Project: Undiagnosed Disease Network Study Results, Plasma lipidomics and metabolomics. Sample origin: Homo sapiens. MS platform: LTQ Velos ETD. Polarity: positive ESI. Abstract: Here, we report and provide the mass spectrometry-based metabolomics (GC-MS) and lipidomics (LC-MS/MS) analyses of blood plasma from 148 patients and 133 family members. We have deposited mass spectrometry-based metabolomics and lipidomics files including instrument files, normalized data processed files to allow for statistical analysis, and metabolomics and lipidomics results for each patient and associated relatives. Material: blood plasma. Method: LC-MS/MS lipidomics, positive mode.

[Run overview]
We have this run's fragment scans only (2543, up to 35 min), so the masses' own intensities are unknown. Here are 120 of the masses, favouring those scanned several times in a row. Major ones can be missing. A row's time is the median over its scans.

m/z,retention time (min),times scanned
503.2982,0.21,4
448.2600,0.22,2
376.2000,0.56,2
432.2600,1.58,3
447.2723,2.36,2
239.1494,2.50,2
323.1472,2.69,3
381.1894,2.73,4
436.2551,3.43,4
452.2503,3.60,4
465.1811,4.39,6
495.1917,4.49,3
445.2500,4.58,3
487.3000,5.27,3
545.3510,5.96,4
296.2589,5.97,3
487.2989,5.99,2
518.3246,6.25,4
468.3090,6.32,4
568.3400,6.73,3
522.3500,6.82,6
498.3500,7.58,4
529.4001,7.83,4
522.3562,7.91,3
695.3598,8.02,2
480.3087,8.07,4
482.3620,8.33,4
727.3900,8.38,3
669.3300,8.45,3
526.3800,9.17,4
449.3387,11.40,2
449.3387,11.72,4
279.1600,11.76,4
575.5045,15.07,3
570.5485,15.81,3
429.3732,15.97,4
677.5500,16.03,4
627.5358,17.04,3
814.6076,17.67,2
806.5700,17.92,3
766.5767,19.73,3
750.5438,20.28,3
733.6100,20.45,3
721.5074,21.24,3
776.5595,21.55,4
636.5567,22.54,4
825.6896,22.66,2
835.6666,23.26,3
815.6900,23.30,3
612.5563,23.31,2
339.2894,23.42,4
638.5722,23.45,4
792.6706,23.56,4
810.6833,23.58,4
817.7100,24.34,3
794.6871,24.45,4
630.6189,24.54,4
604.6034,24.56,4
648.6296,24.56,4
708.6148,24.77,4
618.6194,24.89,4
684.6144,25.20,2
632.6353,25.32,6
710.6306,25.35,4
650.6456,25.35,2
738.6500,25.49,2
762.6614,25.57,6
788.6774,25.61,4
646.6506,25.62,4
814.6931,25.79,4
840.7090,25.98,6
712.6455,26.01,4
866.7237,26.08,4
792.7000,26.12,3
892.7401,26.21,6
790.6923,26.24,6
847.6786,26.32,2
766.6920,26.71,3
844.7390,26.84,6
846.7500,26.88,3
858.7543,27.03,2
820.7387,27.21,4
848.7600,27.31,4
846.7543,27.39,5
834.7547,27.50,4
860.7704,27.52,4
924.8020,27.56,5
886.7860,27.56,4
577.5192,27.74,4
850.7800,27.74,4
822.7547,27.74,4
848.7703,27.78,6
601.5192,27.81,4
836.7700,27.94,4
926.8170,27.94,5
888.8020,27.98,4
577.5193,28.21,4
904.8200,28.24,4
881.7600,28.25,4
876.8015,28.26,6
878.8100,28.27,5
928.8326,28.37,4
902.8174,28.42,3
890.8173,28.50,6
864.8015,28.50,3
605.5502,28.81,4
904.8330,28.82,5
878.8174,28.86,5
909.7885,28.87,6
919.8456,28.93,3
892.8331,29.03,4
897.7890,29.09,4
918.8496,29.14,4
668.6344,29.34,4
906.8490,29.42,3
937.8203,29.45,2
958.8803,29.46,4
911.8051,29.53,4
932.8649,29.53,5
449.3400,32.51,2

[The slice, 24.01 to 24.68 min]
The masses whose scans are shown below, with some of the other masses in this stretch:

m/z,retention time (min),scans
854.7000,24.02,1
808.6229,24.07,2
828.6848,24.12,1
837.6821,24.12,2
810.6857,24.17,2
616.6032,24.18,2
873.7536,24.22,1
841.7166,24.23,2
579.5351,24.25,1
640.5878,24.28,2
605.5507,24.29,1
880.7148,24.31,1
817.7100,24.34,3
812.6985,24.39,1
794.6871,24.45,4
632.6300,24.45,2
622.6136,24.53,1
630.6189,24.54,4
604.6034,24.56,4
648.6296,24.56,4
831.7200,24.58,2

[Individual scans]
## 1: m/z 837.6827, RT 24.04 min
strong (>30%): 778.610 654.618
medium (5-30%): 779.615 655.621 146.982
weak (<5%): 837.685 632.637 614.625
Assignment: C47H95N2NaO6P+; most likely C47H95N2O6P as [M+Na]+. No structure assigned.
Fragment ions: 146.982 C2H5NaO4P+; 778.610 C44H86NNaO6P+ (loss of C3H9N); 837.685 C47H95N2NaO6P+ precursor

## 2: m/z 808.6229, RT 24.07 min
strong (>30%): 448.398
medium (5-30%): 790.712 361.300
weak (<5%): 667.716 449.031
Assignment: Composition C47H87NO7P+; not identified further. A better scan would help confirm this.

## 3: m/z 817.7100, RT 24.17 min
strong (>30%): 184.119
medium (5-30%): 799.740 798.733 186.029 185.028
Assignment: Tentative composition C47H96N2O6P+. What was isolated is the M+2 isotope of that ion.

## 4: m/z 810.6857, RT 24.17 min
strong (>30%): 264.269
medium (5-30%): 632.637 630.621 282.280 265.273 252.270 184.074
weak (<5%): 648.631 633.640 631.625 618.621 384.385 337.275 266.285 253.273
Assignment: hexosylceramide; HexCer 18:1;O2/24:1; C48H91NO8; [M+H]+.
Fragment ions: 252.270 C17H34N+; 264.269 C18H34N+; 282.280 C18H36NO+; 630.621 C42H80NO2+; 632.637 C42H82NO2+

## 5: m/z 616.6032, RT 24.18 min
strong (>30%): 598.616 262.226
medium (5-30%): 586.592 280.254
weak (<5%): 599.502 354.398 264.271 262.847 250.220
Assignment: Tentative composition C41H78NO2+. A better scan would help confirm this. Some main peaks are unassigned, so the spectrum may be mixed.

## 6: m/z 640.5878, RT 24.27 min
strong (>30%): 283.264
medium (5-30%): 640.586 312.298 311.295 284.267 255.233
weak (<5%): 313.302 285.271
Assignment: Tentative composition C39H78NO5+.
Fragment ions: 255.233 C16H31O2+; 283.264 C18H35O2+; 311.295 C20H39O2+; 640.586 C39H78NO5+ precursor

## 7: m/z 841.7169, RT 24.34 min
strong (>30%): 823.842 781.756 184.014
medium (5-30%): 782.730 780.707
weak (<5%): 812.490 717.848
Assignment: Tentative composition C49H98N2O6P+. A better scan would help confirm this.

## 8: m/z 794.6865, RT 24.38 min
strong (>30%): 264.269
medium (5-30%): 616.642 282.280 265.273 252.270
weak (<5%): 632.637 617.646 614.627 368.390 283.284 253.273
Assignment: C48H92NO7+; most likely C48H93NO8 as [M+H-H2O]+. No structure assigned. Class: Sphingolipids.
Fragment ions: 252.270 C17H34N+; 264.269 C18H34N+; 282.280 C18H36NO+; 616.642 C42H82NO+

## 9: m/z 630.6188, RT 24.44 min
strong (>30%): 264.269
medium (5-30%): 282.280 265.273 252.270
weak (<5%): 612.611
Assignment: ceramide; Cer 18:1;O2/24:1; C42H81NO3; [M+H-H2O]+.
Fragment ions: 252.270 C17H34N+; 264.269 C18H34N+; 282.280 C18H36NO+

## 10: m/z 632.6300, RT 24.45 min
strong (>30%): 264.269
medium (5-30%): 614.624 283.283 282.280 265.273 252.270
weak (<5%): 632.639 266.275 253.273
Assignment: C42H82NO2+; most likely C42H83NO3 as [M+H-H2O]+. No structure assigned. Class: Sphingolipids.
Fragment ions: 252.270 C17H34N+; 264.269 C18H34N+; 282.280 C18H36NO+; 614.624 C42H80NO+ (loss of H2O); 632.639 C42H82NO2+ precursor

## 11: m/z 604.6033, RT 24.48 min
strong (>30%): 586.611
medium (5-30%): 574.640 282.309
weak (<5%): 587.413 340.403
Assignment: Tentative composition C40H78NO2+. A better scan would help confirm this. Some main peaks are unassigned, so the spectrum may be mixed.

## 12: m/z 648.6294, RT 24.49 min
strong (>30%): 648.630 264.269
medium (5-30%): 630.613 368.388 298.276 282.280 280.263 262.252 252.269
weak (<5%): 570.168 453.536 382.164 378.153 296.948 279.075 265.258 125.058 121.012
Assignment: Comes out with scan 9, and the two masses fit one molecule, C42H81NO3, as [M+H-H2O]+ there and [M+H]+ here. [M+H]+ of Cer 18:1;O2/24:1, C42H81NO3 (rule-based lipid annotation).
Fragment ions: 252.269 C17H34N+; 262.252 C18H32N+; 264.269 C18H34N+; 280.263 C18H34NO+; 282.280 C18H36NO+; 298.276 C18H36NO2+; 368.388 C24H50NO+; 648.630 C42H82NO3+ precursor

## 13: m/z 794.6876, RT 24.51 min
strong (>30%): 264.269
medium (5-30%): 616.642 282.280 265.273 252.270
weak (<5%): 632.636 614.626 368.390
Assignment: C48H92NO7+; most likely C48H93NO8 as [M+H-H2O]+. No structure assigned. Class: Sphingolipids.
Fragment ions: 252.270 C17H34N+; 264.269 C18H34N+; 282.280 C18H36NO+; 616.642 C42H82NO+

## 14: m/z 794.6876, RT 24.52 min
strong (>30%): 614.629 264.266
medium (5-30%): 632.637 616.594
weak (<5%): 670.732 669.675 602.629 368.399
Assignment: Composition C48H92NO7+; not identified further. A better scan would help confirm this.

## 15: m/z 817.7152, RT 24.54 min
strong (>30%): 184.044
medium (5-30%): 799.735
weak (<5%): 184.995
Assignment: A weak lead: SM 42:0;O2, C47H97N2O6P, [M+H]+. A better scan would help confirm this.

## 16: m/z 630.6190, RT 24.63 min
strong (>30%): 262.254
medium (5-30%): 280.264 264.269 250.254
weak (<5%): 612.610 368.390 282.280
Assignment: Composition C42H80NO2+; not identified further. Class: Fatty Acyls.
Fragment ions: 250.254 C17H32N+; 262.254 C18H32N+; 264.269 C18H34N+; 280.264 C18H34NO+

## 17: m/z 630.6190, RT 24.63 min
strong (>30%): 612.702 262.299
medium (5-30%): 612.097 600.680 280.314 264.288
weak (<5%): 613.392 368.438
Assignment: Composition C42H80NO2+; not identified further. A better scan would help confirm this. Some main peaks are unassigned, so the spectrum may be mixed.

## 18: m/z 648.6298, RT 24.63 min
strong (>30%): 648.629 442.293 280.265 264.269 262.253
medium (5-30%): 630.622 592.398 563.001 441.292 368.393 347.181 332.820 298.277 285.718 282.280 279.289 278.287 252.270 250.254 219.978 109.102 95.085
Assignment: Elutes with scan 9, and together they fit one molecule, C42H81NO3, as [M+H-H2O]+ there and [M+H]+ here. Cer 42:2;O2, C42H81NO3, [M+H]+; ceramide by its class-specific fragments.
Fragment ions: 95.085 C7H11+; 109.102 C8H13+; 250.254 C17H32N+; 252.270 C17H34N+; 262.253 C18H32N+; 264.269 C18H34N+; 280.265 C18H34NO+; 282.280 C18H36NO+; 630.622 C42H80NO2+ (loss of H2O); 648.629 C42H82NO3+ precursor

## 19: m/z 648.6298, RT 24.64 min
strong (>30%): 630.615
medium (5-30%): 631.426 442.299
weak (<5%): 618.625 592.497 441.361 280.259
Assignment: Elutes with scan 9, and the two masses fit one molecule, C42H81NO3, as [M+H-H2O]+ there and [M+H]+ here. So this ion is probably C42H82NO3+.

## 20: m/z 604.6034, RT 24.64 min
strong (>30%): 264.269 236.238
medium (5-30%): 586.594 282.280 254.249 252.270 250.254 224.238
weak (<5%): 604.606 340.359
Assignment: Cer 40:1;O2, C40H79NO3, [M+H-H2O]+; ceramide by its class-specific fragments.
Fragment ions: 224.238 C15H30N+; 236.238 C16H30N+; 250.254 C17H32N+; 252.270 C17H34N+; 254.249 C16H32NO+; 264.269 C18H34N+; 282.280 C18H36NO+; 586.594 C40H76NO+ (loss of H2O); 604.606 C40H78NO2+ precursor

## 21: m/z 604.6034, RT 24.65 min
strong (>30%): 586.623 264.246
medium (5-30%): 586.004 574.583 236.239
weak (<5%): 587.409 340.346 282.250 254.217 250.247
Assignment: Composition C40H78NO2+; not identified further. A better scan would help confirm this. Some main peaks are unassigned, so the spectrum may be mixed.

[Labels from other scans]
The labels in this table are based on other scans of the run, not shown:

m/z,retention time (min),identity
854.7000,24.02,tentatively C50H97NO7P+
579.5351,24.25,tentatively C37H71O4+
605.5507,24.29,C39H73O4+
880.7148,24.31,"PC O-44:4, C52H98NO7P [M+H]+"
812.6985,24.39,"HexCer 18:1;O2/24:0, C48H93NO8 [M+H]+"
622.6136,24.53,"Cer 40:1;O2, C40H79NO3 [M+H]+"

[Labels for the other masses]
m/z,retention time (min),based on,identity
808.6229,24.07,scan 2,probably C47H87NO7P+
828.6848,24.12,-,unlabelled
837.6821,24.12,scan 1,probably C47H95N2O6P [M+Na]+
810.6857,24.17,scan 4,"HexCer 18:1;O2/24:1, C48H91NO8 [M+H]+"
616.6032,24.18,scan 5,tentatively C41H78NO2+ (the spectrum may be mixed)
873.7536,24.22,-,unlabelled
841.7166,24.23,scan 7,tentatively C49H98N2O6P+
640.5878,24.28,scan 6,tentatively C39H78NO5+
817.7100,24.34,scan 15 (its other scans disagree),"tentatively SM 42:0;O2, C47H97N2O6P [M+H]+"
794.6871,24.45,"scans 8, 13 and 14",probably C48H93NO8 [M+H-H2O]+
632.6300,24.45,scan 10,probably C42H83NO3 [M+H-H2O]+
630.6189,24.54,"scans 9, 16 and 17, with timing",probably [M+H-H2O]+ of the molecule that gives 648.6296 (Cer 18:1;O2/24:1)
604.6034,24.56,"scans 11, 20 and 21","Cer 40:1;O2, C40H79NO3 [M+H-H2O]+"
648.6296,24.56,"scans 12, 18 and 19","Cer 18:1;O2/24:1, C42H81NO3 [M+H]+"
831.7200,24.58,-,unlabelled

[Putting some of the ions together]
- At 24.56 min, 2 masses probably come from one molecule, Cer 18:1;O2/24:1 (C42H81NO3): 648.6296 [M+H]+ and 630.6189 [M+H-H2O]+.